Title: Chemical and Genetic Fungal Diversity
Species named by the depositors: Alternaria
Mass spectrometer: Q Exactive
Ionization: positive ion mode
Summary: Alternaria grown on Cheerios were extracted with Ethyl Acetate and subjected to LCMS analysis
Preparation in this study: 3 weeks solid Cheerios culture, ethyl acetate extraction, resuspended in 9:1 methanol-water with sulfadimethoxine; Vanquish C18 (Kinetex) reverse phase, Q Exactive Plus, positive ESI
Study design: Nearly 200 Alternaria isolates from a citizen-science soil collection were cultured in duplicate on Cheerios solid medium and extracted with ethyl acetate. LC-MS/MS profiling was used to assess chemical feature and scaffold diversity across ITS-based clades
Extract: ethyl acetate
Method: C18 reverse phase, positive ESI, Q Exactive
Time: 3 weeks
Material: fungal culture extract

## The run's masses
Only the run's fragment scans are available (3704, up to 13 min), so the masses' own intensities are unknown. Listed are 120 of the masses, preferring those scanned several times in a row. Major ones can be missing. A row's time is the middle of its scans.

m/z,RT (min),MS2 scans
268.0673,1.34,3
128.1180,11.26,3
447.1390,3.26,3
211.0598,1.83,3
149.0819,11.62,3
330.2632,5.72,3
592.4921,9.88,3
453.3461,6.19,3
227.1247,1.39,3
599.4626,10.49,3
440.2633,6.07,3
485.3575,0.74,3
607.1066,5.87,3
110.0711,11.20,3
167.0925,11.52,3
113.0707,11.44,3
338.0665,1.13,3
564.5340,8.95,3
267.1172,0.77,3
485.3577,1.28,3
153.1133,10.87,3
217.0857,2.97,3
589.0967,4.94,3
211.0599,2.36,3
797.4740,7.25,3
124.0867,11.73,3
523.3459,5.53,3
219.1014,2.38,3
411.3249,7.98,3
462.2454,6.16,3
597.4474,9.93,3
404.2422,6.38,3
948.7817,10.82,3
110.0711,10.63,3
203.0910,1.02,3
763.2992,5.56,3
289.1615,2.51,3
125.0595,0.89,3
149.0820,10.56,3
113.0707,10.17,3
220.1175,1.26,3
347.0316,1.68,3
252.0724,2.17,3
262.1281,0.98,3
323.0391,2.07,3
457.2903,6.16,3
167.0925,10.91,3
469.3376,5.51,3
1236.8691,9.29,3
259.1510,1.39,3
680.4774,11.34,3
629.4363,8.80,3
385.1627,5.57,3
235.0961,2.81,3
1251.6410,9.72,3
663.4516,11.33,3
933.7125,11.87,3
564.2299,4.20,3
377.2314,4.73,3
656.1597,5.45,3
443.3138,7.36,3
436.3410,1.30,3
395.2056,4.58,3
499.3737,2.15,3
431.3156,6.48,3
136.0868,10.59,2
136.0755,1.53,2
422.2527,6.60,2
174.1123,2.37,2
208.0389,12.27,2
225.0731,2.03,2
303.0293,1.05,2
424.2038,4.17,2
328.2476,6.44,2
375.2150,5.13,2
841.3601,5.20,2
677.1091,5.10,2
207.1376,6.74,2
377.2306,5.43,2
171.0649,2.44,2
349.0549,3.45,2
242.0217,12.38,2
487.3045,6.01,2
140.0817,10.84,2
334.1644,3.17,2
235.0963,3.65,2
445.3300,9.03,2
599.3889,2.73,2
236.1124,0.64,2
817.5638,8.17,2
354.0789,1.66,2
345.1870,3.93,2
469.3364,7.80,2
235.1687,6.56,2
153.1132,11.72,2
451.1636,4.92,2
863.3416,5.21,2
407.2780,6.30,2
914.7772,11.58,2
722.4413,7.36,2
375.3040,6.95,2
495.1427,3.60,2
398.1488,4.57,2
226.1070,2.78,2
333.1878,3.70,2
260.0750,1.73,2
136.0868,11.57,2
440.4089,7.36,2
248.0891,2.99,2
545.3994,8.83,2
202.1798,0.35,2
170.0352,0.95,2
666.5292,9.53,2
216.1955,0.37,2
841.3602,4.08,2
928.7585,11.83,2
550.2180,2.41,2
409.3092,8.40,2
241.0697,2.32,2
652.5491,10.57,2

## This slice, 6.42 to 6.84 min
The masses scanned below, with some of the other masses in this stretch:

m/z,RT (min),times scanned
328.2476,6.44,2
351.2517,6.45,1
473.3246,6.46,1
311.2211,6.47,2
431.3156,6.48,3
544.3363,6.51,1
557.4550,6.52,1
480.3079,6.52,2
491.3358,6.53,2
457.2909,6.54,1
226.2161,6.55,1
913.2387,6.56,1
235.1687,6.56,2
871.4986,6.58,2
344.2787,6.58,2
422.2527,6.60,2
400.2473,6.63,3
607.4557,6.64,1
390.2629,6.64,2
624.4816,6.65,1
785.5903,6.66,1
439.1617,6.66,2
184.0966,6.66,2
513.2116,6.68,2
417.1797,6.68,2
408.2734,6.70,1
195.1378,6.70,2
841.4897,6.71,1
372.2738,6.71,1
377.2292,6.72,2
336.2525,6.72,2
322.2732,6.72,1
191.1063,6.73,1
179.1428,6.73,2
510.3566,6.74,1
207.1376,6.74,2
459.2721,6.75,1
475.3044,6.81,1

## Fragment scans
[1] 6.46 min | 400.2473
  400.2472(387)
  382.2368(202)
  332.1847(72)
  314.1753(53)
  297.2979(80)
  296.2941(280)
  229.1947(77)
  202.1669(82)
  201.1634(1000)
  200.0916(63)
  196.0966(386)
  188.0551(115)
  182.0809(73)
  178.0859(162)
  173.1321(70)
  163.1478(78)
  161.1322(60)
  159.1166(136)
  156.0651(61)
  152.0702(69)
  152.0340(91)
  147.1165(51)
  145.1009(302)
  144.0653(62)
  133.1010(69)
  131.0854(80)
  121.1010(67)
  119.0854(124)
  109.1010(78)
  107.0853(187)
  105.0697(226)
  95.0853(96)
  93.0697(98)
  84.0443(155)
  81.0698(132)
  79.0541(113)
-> Tentative: Altersetin (C24H33NO4, [M+H]+), OC(C)C1N=C(O)C(=C(O)C2(C)C(C=CC=CC)C=CC3CC(C)CCC32)C1=O, or a close isomer. The isomer CC=CC=CC1C=CC2CC(C)CCC2C1(C)C(=O)c1c(O)[nH]c(C(C)O)c1O fits about as well.
Assigned peaks: m/z 400.2472 C24H34NO4+ precursor | m/z 382.2368 C24H32NO3+ (loss of H2O) | m/z 332.1847 C19H26NO4+ (loss of C5H8) | m/z 314.1753 C19H24NO3+ (loss of C5H10O) | m/z 201.1634 C15H21+ (loss of C9H13NO4) | m/z 196.0966 C10H14NO3+ | m/z 182.0809 C9H12NO3+ | m/z 178.0859 C10H12NO2+ | m/z 173.1321 C13H17+ | m/z 163.1478 C12H19+ | m/z 161.1322 C12H17+ | m/z 159.1166 C12H15+ | m/z 156.0651 C7H10NO3+ | m/z 152.0702 C8H10NO2+ | m/z 152.0340 C7H6NO3+ | m/z 147.1165 C11H15+ | m/z 145.1009 C11H13+ | m/z 133.1010 C10H13+ | m/z 131.0854 C10H11+ | m/z 121.1010 C9H13+ | m/z 119.0854 C9H11+ | m/z 109.1010 C8H13+ | m/z 107.0853 C8H11+ | m/z 105.0697 C8H9+ | m/z 95.0853 C7H11+ | m/z 93.0697 C7H9+ | m/z 84.0443 C4H6NO+ | m/z 81.0698 C6H9+ | m/z 79.0541 C6H7+

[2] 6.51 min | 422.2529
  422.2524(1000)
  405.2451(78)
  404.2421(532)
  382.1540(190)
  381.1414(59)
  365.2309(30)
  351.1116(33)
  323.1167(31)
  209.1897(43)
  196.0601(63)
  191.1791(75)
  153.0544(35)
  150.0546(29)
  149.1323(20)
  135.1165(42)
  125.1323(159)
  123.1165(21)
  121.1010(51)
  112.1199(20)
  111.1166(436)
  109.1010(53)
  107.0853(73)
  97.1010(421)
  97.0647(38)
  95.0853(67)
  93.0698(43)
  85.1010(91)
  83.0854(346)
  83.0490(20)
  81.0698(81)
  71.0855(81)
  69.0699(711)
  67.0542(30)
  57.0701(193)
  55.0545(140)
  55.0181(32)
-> Best ion formula, uncertain: C23H36NO6+.
Assigned peaks: m/z 422.2524 C23H36NO6+ precursor | m/z 404.2421 C23H34NO5+ (loss of H2O) | m/z 365.2309 C21H33O5+ (loss of C2H3NO) | m/z 209.1897 C14H25O+ | m/z 196.0601 C9H10NO4+ | m/z 191.1791 C14H23+ | m/z 153.0544 C8H9O3+ | m/z 150.0546 C8H8NO2+ | m/z 135.1165 C10H15+ | m/z 125.1323 C9H17+ | m/z 121.1010 C9H13+ | m/z 111.1166 C8H15+ | m/z 109.1010 C8H13+ | m/z 107.0853 C8H11+ | m/z 97.1010 C7H13+ | m/z 97.0647 C6H9O+ | m/z 95.0853 C7H11+ | m/z 93.0698 C7H9+ | m/z 85.1010 C6H13+ | m/z 83.0854 C6H11+ | m/z 81.0698 C6H9+ | m/z 71.0855 C5H11+ | m/z 69.0699 C5H9+ | m/z 67.0542 C5H7+ | m/z 57.0701 C4H9+ | m/z 55.0545 C4H7+ | m/z 55.0181 C3H3O+

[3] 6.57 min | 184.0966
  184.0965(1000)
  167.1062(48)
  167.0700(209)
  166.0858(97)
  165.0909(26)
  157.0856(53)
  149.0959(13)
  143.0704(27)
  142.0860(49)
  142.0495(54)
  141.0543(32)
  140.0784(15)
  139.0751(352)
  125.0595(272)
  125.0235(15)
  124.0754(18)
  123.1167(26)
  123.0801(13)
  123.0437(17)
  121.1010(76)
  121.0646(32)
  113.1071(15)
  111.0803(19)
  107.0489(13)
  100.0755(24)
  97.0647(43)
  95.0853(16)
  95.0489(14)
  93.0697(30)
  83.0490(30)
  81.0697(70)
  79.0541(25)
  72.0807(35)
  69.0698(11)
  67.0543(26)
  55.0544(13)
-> Ion C9H14NO3+, likely [M+H]+ of C9H13NO3; structure open.
Ranked candidates for C9H13NO3 [M+H]+: 3-Aipta, CC(=O)C1=C(O)C(C(C)C)NC1=O (20%) | other (80%)
Assigned peaks: m/z 184.0965 C9H14NO3+ precursor | m/z 167.0700 C9H11O3+ (loss of NH3) | m/z 166.0858 C9H12NO2+ (loss of H2O) | m/z 157.0856 C8H13O3+ (loss of HCN) | m/z 143.0704 C7H11O3+ (loss of C2H3N) | m/z 142.0860 C7H12NO2+ (loss of C2H2O) | m/z 142.0495 C6H8NO3+ (loss of C3H6) | m/z 141.0543 C7H9O3+ (loss of C2H5N) | m/z 139.0751 C8H11O2+ (loss of CH3NO) | m/z 125.0595 C7H9O2+ (loss of C2H5NO) | m/z 125.0235 C6H5O3+ (loss of C3H9N) | m/z 124.0754 C7H10NO+ (loss of C2H4O2) | m/z 123.0437 C7H7O2+ (loss of C2H7NO) | m/z 121.0646 C8H9O+ (loss of CH5NO2) | m/z 111.0803 C7H11O+ (loss of C2H3NO2) | m/z 100.0755 C5H10NO+ (loss of C4H4O2) | m/z 97.0647 C6H9O+ (loss of C3H5NO2) | m/z 95.0853 C7H11+ (loss of C2H3NO3) | m/z 93.0697 C7H9+ (loss of C2H5NO3) | m/z 83.0490 C5H7O+ (loss of C4H7NO2) | m/z 81.0697 C6H9+ (loss of C3H5NO3) | m/z 79.0541 C6H7+ (loss of C3H7NO3) | m/z 72.0807 C4H10N+ (loss of C5H4O3) | m/z 67.0543 C5H7+ (loss of C4H7NO3)

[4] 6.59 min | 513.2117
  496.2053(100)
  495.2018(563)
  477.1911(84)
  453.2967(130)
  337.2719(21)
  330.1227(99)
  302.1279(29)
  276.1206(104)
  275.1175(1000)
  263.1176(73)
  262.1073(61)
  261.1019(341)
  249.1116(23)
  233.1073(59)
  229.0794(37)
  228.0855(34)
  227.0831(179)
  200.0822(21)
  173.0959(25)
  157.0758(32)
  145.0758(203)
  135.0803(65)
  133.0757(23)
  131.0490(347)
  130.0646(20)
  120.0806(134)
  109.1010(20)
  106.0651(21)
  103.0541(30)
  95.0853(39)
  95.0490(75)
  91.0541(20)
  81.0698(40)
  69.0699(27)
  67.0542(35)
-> Ion C29H29N4O5+, likely [M+H]+ of C29H28N4O5; structure open.
Assigned peaks: m/z 495.2018 C29H27N4O4+ (loss of H2O) | m/z 477.1911 C29H25N4O3+ (loss of 2 H2O) | m/z 330.1227 C20H16N3O2+ (loss of C9H13NO3) | m/z 275.1175 C18H15N2O+ | m/z 263.1176 C17H15N2O+ | m/z 261.1019 C17H13N2O+ | m/z 233.1073 C16H13N2+ | m/z 145.0758 C9H9N2+ | m/z 135.0803 C9H11O+ | m/z 131.0490 C9H7O+ | m/z 120.0806 C8H10N+ | m/z 95.0490 C6H7O+

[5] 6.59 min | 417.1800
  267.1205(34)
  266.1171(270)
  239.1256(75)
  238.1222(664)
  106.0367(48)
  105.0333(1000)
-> Ion C25H25N2O4+, likely [M+H]+ of C25H24N2O4; structure open.
Assigned peaks: m/z 266.1171 C17H16NO2+ (loss of C8H9NO2) | m/z 238.1222 C16H16NO+ (loss of C9H9NO3) | m/z 105.0333 C7H5O+

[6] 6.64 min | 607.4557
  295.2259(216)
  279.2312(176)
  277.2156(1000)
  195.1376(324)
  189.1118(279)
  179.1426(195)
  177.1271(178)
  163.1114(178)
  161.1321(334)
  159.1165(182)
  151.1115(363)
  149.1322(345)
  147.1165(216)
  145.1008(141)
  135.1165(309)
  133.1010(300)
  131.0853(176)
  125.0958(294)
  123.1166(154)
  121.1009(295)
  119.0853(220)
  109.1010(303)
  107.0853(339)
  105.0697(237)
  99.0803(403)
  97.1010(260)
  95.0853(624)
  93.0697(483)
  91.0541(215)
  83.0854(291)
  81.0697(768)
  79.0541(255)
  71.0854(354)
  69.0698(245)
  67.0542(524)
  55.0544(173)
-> Best ion formula, uncertain: C36H63O7+. This ion alone may not settle the call.
Assigned peaks: m/z 295.2259 C18H31O3+ | m/z 279.2312 C18H31O2+ | m/z 277.2156 C18H29O2+ | m/z 195.1376 C12H19O2+ | m/z 189.1118 C9H17O4+ | m/z 179.1426 C12H19O+ | m/z 177.1271 C12H17O+ | m/z 163.1114 C11H15O+ | m/z 161.1321 C12H17+ | m/z 159.1165 C12H15+ | m/z 151.1115 C10H15O+ | m/z 149.1322 C11H17+ | m/z 147.1165 C11H15+ | m/z 145.1008 C11H13+ | m/z 135.1165 C10H15+ | m/z 133.1010 C10H13+ | m/z 131.0853 C10H11+ | m/z 125.0958 C8H13O+ | m/z 123.1166 C9H15+ | m/z 121.1009 C9H13+ | m/z 119.0853 C9H11+ | m/z 109.1010 C8H13+ | m/z 107.0853 C8H11+ | m/z 105.0697 C8H9+ | m/z 99.0803 C6H11O+ | m/z 97.1010 C7H13+ | m/z 95.0853 C7H11+ | m/z 93.0697 C7H9+ | m/z 91.0541 C7H7+ | m/z 83.0854 C6H11+ | m/z 81.0697 C6H9+ | m/z 79.0541 C6H7+ | m/z 71.0854 C5H11+ | m/z 69.0698 C5H9+ | m/z 67.0542 C5H7+ | m/z 55.0544 C4H7+

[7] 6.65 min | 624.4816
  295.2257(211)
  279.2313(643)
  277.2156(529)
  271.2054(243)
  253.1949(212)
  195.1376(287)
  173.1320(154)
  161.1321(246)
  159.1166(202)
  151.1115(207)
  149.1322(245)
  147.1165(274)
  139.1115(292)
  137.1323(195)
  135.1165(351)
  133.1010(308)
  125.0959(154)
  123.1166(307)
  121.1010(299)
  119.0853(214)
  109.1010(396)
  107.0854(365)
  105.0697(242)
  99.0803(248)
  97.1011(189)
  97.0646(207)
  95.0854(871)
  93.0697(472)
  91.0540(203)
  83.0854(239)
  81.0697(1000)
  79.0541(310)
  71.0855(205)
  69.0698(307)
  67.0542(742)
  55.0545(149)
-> Tentative formulas, best first: C36H66NO7+, score 0.85. Assuming C36H66NO7+: peaks explained: 295.2257 C18H31O3+, 279.2313 C18H31O2+, 277.2156 C18H29O2+, 271.2054 C19H27O+, 253.1949 C19H25+, 195.1376 C12H19O2+, 173.1320 C13H17+, 161.1321 C12H17+, 159.1166 C12H15+, 151.1115 C10H15O+, 149.1322 C11H17+, 147.1165 C11H15+, 139.1115 C9H15O+, 137.1323 C10H17+, 135.1165 C10H15+, 133.1010 C10H13+, 125.0959 C8H13O+, 123.1166 C9H15+, 121.1010 C9H13+, 119.0853 C9H11+, 109.1010 C8H13+, 107.0854 C8H11+, 105.0697 C8H9+, 99.0803 C6H11O+, 97.1011 C7H13+, 97.0646 C6H9O+, 95.0854 C7H11+, 93.0697 C7H9+, 91.0540 C7H7+, 83.0854 C6H11+, 81.0697 C6H9+, 79.0541 C6H7+, 71.0855 C5H11+, 69.0698 C5H9+, 67.0542 C5H7+, 55.0545 C4H7+.

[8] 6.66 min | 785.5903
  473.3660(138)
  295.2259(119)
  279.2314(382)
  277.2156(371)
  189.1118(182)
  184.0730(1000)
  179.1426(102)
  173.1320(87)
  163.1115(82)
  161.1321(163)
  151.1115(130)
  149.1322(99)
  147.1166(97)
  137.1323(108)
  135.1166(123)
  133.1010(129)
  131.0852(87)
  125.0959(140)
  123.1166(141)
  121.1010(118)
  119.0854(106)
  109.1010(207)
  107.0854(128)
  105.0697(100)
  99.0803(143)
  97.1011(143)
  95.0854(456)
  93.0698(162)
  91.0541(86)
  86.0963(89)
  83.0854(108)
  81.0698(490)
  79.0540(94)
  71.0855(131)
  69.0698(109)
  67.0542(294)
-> By mass alone: 173.1320 C13H17+, 163.1115 C11H15O+, 161.1321 C12H17+, 151.1115 C10H15O+, 149.1322 C11H17+, 147.1166 C11H15+, 137.1323 C10H17+, 135.1166 C10H15+, 133.1010 C10H13+, 131.0852 C10H11+, 125.0959 C8H13O+, 123.1166 C9H15+, 121.1010 C9H13+, 119.0854 C9H11+, 109.1010 C8H13+, 107.0854 C8H11+, 105.0697 C8H9+, 99.0803 C6H11O+, 97.1011 C7H13+, 95.0854 C7H11+, 93.0698 C7H9+, 91.0541 C7H7+, 86.0963 C5H12N+, 83.0854 C6H11+, 81.0698 C6H9+, 79.0540 C6H7+, 71.0855 C5H11+, 69.0698 C5H9+, 67.0542 C5H7+.

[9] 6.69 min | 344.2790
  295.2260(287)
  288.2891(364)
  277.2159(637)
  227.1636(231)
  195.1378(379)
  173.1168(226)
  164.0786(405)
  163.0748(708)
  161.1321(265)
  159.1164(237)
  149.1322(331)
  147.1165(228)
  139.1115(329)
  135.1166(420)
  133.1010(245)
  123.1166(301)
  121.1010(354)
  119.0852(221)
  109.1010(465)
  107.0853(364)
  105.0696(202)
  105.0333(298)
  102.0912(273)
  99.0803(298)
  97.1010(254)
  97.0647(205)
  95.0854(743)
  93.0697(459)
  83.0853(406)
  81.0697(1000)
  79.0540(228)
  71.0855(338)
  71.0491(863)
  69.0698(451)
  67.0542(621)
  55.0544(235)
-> The ion is C19H38NO4+.
Assigned peaks: m/z 295.2260 C18H31O3+ | m/z 288.2891 C17H38NO2+ (loss of C2O2) | m/z 277.2159 C18H29O2+ | m/z 227.1636 C13H23O3+ (loss of C6H15NO) | m/z 173.1168 C9H17O3+ (loss of C10H21NO) | m/z 163.0748 C10H11O2+ | m/z 161.1321 C12H17+ | m/z 159.1164 C12H15+ | m/z 149.1322 C11H17+ | m/z 147.1165 C11H15+ | m/z 139.1115 C9H15O+ | m/z 135.1166 C10H15+ | m/z 133.1010 C10H13+ | m/z 123.1166 C9H15+ | m/z 121.1010 C9H13+ | m/z 119.0852 C9H11+ | m/z 109.1010 C8H13+ | m/z 107.0853 C8H11+ | m/z 105.0696 C8H9+ | m/z 105.0333 C7H5O+ | m/z 99.0803 C6H11O+ | m/z 97.1010 C7H13+ | m/z 97.0647 C6H9O+ | m/z 95.0854 C7H11+ | m/z 93.0697 C7H9+ | m/z 83.0853 C6H11+ | m/z 81.0697 C6H9+ | m/z 79.0540 C6H7+ | m/z 71.0855 C5H11+ | m/z 71.0491 C4H7O+ | m/z 69.0698 C5H9+ | m/z 67.0542 C5H7+ | m/z 55.0544 C4H7+

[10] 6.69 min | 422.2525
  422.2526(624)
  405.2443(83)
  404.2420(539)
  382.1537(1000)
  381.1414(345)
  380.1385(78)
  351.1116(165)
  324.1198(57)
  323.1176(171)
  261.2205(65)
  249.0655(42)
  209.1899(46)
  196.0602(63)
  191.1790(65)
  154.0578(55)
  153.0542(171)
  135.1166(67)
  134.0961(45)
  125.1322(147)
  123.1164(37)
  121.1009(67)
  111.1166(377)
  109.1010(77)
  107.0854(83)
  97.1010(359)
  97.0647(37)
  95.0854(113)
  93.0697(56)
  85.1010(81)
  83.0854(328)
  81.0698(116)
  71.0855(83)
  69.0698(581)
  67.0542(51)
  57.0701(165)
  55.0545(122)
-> Best ion formula, uncertain: C23H36NO6+.
Ranked candidates for C23H35NO6 [M+H]+: CCCCCCC(C)CC(C)C=CC(=O)NC1CC2(OC1O)C1OC1C(=O)C1OC12 (31%) | other (69%)
Assigned peaks: m/z 422.2526 C23H36NO6+ precursor | m/z 404.2420 C23H34NO5+ (loss of H2O) | m/z 261.2205 C18H29O+ (loss of C5H7NO5) | m/z 209.1899 C14H25O+ | m/z 196.0602 C9H10NO4+ | m/z 191.1790 C14H23+ | m/z 153.0542 C8H9O3+ | m/z 135.1166 C10H15+ | m/z 134.0961 C9H12N+ | m/z 125.1322 C9H17+ | m/z 121.1009 C9H13+ | m/z 111.1166 C8H15+ | m/z 109.1010 C8H13+ | m/z 107.0854 C8H11+ | m/z 97.1010 C7H13+ | m/z 95.0854 C7H11+ | m/z 93.0697 C7H9+ | m/z 85.1010 C6H13+ | m/z 83.0854 C6H11+ | m/z 81.0698 C6H9+ | m/z 71.0855 C5H11+ | m/z 69.0698 C5H9+ | m/z 67.0542 C5H7+ | m/z 57.0701 C4H9+ | m/z 55.0545 C4H7+

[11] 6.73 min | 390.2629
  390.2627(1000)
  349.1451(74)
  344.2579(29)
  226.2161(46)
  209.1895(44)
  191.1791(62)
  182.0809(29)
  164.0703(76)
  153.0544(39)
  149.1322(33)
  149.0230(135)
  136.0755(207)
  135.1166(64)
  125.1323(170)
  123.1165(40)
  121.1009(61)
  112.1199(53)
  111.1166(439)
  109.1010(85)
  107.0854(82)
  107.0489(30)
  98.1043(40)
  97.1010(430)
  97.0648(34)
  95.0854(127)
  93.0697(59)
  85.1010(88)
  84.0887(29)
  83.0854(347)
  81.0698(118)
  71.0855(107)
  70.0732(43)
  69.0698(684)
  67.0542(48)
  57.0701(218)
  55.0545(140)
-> The ion is C23H36NO4+.
Assigned peaks: m/z 390.2627 C23H36NO4+ precursor | m/z 344.2579 C22H34NO2+ (loss of CH2O2) | m/z 226.2161 C14H28NO+ (loss of C9H8O3) | m/z 209.1895 C14H25O+ (loss of C9H11NO3) | m/z 191.1791 C14H23+ (loss of C9H13NO4) | m/z 182.0809 C9H12NO3+ | m/z 164.0703 C9H10NO2+ | m/z 153.0544 C8H9O3+ | m/z 149.1322 C11H17+ | m/z 149.0230 C8H5O3+ | m/z 136.0755 C8H10NO+ | m/z 135.1166 C10H15+ | m/z 125.1323 C9H17+ | m/z 123.1165 C9H15+ | m/z 121.1009 C9H13+ | m/z 111.1166 C8H15+ | m/z 109.1010 C8H13+ | m/z 107.0854 C8H11+ | m/z 107.0489 C7H7O+ | m/z 97.1010 C7H13+ | m/z 97.0648 C6H9O+ | m/z 95.0854 C7H11+ | m/z 93.0697 C7H9+ | m/z 85.1010 C6H13+ | m/z 83.0854 C6H11+ | m/z 81.0698 C6H9+ | m/z 71.0855 C5H11+ | m/z 69.0698 C5H9+ | m/z 67.0542 C5H7+ | m/z 57.0701 C4H9+ | m/z 55.0545 C4H7+

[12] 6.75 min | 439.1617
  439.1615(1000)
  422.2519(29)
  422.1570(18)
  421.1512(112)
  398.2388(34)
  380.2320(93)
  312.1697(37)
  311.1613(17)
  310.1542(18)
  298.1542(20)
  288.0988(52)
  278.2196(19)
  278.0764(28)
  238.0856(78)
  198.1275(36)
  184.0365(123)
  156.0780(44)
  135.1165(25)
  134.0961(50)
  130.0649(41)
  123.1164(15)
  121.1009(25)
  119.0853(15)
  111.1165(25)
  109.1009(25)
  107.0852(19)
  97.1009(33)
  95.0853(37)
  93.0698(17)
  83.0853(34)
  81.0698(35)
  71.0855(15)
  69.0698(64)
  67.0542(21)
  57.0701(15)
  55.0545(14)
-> Appears at about the same time as scan 5, and together they fit one molecule, C25H24N2O4, as [M+H]+ there and [M+Na]+ here. From this scan alone: Best ion formula, uncertain: C25H22F3N2O2+.
Ranked candidates for C25H21F3N2O2 [M+H]+: O=C1Cc2c([nH]c3ccc(C(F)(F)F)cc23)-c2cc(C#CC3(O)CCCCC3)ccc2N1 (38%) | other (62%)
Assigned peaks: m/z 439.1615 C25H22F3N2O2+ precursor | m/z 421.1512 C25H20F3N2O+ (loss of H2O) | m/z 288.0988 C17H13F3N+ (loss of C8H9NO2) | m/z 278.0764 C18H10F2N+ (loss of C7H12FNO2) | m/z 238.0856 C15H12NO2+ | m/z 198.1275 C14H16N+ | m/z 184.0365 C9H5F3N+ | m/z 135.1165 C10H15+ | m/z 134.0961 C9H12N+ | m/z 130.0649 C9H8N+ | m/z 123.1164 C9H15+ | m/z 121.1009 C9H13+ | m/z 119.0853 C9H11+ | m/z 111.1165 C8H15+ | m/z 109.1009 C8H13+ | m/z 107.0852 C8H11+ | m/z 97.1009 C7H13+ | m/z 95.0853 C7H11+ | m/z 93.0698 C7H9+ | m/z 83.0853 C6H11+ | m/z 81.0698 C6H9+ | m/z 71.0855 C5H11+ | m/z 69.0698 C5H9+ | m/z 67.0542 C5H7+ | m/z 57.0701 C4H9+ | m/z 55.0545 C4H7+

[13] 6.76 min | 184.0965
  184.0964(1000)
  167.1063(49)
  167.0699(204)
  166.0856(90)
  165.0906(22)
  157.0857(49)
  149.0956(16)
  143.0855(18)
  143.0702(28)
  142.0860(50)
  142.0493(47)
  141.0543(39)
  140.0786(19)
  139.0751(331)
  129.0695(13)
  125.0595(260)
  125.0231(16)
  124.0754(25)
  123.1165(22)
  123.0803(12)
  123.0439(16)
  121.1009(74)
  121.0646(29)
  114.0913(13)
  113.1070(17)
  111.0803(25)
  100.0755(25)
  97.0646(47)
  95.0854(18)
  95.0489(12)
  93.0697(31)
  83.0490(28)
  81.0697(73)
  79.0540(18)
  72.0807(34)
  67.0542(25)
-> The ion is C9H14NO3+.
Assigned peaks: m/z 184.0964 C9H14NO3+ precursor | m/z 167.0699 C9H11O3+ (loss of NH3) | m/z 166.0856 C9H12NO2+ (loss of H2O) | m/z 157.0857 C8H13O3+ (loss of HCN) | m/z 143.0702 C7H11O3+ (loss of C2H3N) | m/z 142.0860 C7H12NO2+ (loss of C2H2O) | m/z 142.0493 C6H8NO3+ (loss of C3H6) | m/z 141.0543 C7H9O3+ (loss of C2H5N) | m/z 139.0751 C8H11O2+ (loss of CH3NO) | m/z 125.0595 C7H9O2+ (loss of C2H5NO) | m/z 125.0231 C6H5O3+ (loss of C3H9N) | m/z 124.0754 C7H10NO+ (loss of C2H4O2) | m/z 123.0439 C7H7O2+ (loss of C2H7NO) | m/z 121.0646 C8H9O+ (loss of CH5NO2) | m/z 111.0803 C7H11O+ (loss of C2H3NO2) | m/z 100.0755 C5H10NO+ (loss of C4H4O2) | m/z 97.0646 C6H9O+ (loss of C3H5NO2) | m/z 95.0854 C7H11+ (loss of C2H3NO3) | m/z 93.0697 C7H9+ (loss of C2H5NO3) | m/z 83.0490 C5H7O+ (loss of C4H7NO2) | m/z 81.0697 C6H9+ (loss of C3H5NO3) | m/z 79.0540 C6H7+ (loss of C3H7NO3) | m/z 72.0807 C4H10N+ (loss of C5H4O3) | m/z 67.0542 C5H7+ (loss of C4H7NO3)

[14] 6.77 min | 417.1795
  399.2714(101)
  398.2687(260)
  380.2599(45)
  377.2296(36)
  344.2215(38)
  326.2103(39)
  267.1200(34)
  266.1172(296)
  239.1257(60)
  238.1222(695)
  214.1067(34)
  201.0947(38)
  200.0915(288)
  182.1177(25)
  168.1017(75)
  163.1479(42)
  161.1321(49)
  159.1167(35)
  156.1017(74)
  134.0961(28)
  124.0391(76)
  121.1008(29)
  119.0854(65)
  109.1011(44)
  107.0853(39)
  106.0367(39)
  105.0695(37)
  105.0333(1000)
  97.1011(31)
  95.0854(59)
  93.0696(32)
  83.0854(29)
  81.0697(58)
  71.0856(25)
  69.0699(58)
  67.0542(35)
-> Ion C25H25N2O4+, likely [M+H]+ of C25H24N2O4; structure open. This scan alone may not settle the call.
Assigned peaks: m/z 266.1172 C17H16NO2+ (loss of C8H9NO2) | m/z 238.1222 C16H16NO+ (loss of C9H9NO3) | m/z 200.0915 C9H14NO4+ | m/z 168.1017 C9H14NO2+ | m/z 161.1321 C12H17+ | m/z 156.1017 C8H14NO2+ | m/z 124.0391 C6H6NO2+ | m/z 119.0854 C9H11+ | m/z 109.1011 C8H13+ | m/z 105.0333 C7H5O+ | m/z 95.0854 C7H11+ | m/z 81.0697 C6H9+ | m/z 69.0699 C5H9+

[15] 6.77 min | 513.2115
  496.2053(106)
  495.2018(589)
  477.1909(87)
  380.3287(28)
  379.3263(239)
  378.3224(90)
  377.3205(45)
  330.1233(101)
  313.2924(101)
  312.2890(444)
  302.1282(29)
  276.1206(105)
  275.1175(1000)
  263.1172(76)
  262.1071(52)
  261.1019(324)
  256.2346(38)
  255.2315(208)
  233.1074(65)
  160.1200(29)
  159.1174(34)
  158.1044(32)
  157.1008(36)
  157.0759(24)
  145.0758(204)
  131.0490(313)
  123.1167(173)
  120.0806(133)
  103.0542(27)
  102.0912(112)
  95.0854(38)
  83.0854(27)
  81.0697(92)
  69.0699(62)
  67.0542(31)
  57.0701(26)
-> Ion C29H29N4O5+, likely [M+H]+ of C29H28N4O5; structure open.
Assigned peaks: m/z 495.2018 C29H27N4O4+ (loss of H2O) | m/z 477.1909 C29H25N4O3+ (loss of 2 H2O) | m/z 330.1233 C20H16N3O2+ (loss of C9H13NO3) | m/z 275.1175 C18H15N2O+ | m/z 263.1172 C17H15N2O+ | m/z 261.1019 C17H13N2O+ | m/z 233.1074 C16H13N2+ | m/z 145.0758 C9H9N2+ | m/z 131.0490 C9H7O+ | m/z 123.1167 C9H15+ | m/z 120.0806 C8H10N+ | m/z 102.0912 C5H12NO+ | m/z 81.0697 C6H9+ | m/z 69.0699 C5H9+

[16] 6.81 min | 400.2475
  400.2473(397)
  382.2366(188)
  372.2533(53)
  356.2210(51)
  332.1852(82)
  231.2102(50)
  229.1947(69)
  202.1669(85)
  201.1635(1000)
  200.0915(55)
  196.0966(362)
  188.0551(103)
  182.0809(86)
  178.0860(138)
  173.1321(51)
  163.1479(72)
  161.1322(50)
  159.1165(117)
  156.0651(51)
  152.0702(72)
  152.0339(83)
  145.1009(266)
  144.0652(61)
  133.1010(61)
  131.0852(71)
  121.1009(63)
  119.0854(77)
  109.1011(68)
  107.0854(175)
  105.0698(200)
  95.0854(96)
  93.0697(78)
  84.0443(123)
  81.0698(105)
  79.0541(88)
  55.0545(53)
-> Level 2: Altersetin | C24H33NO4 | [M+H]+ | CC=CC=CC1C=CC2CC(C)CCC2C1(C)C(O)=C1C(=O)C(C(C)O)N=C1O Could also be CC=CC=CC1C=CC2CC(C)CCC2C1(C)C(=O)c1c(O)[nH]c(C(C)O)c1O.
Assigned peaks: m/z 400.2473 C24H34NO4+ precursor | m/z 382.2366 C24H32NO3+ (loss of H2O) | m/z 332.1852 C19H26NO4+ (loss of C5H8) | m/z 201.1635 C15H21+ (loss of C9H13NO4) | m/z 196.0966 C10H14NO3+ | m/z 182.0809 C9H12NO3+ | m/z 178.0860 C10H12NO2+ | m/z 173.1321 C13H17+ | m/z 163.1479 C12H19+ | m/z 161.1322 C12H17+ | m/z 159.1165 C12H15+ | m/z 156.0651 C7H10NO3+ | m/z 152.0702 C8H10NO2+ | m/z 152.0339 C7H6NO3+ | m/z 145.1009 C11H13+ | m/z 133.1010 C10H13+ | m/z 131.0852 C10H11+ | m/z 121.1009 C9H13+ | m/z 119.0854 C9H11+ | m/z 109.1011 C8H13+ | m/z 107.0854 C8H11+ | m/z 105.0698 C8H9+ | m/z 95.0854 C7H11+ | m/z 93.0697 C7H9+ | m/z 84.0443 C4H6NO+ | m/z 81.0698 C6H9+ | m/z 79.0541 C6H7+

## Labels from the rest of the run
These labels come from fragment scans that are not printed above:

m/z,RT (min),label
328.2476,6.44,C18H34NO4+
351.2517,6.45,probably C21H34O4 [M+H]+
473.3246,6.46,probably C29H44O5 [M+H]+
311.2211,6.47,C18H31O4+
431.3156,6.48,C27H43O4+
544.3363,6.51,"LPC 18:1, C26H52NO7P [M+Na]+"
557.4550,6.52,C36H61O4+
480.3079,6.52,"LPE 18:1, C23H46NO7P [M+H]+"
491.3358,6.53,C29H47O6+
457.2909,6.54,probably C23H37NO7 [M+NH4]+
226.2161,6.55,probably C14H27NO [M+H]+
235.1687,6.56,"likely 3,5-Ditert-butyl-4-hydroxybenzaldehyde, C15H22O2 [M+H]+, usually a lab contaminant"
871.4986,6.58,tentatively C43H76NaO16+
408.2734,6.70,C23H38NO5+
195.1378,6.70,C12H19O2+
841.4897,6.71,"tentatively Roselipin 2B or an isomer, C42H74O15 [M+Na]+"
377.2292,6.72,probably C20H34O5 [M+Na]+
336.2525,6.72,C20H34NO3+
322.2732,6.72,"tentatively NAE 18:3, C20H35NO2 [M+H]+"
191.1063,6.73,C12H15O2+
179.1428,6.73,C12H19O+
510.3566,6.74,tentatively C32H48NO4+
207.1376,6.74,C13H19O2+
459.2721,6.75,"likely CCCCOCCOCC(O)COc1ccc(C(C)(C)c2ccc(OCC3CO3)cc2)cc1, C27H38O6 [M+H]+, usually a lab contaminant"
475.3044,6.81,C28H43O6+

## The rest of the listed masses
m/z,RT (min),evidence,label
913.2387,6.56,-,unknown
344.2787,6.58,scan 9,C19H38NO4+
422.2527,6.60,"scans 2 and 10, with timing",probably [M+H-H2O]+ of the molecule that gives 457.2909 (C23H37NO7)
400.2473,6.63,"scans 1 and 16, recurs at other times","putatively Altersetin or an isomer, C24H33NO4 [M+H]+ (perhaps background, or a peak's tail)"
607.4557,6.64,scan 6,tentatively C36H63O7+
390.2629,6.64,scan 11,C23H36NO4+
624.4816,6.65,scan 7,unknown
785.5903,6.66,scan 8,unknown
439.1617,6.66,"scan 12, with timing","tentatively C25H22F3N2O2+, though it may just be [M+Na]+ of the molecule that gives 417.1797 (C25H24N2O4)"
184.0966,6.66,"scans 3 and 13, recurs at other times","probably C9H13NO3 [M+H]+ (perhaps background, or a peak's tail)"
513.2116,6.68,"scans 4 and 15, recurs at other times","probably C29H28N4O5 [M+H]+ (perhaps background, or a peak's tail)"
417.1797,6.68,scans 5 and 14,probably C25H24N2O4 [M+H]+
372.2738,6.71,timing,probably [M+NH4]+ of the molecule that gives 377.2292 (C20H34O5)

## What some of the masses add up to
- At 6.54 min, 2 masses probably come from one molecule, C23H37NO7: 457.2909 [M+NH4]+ and 422.2527 [M+H-H2O]+.
- At 6.72 min, 2 masses probably come from one molecule, C20H34O5: 377.2292 [M+Na]+ and 372.2738 [M+NH4]+.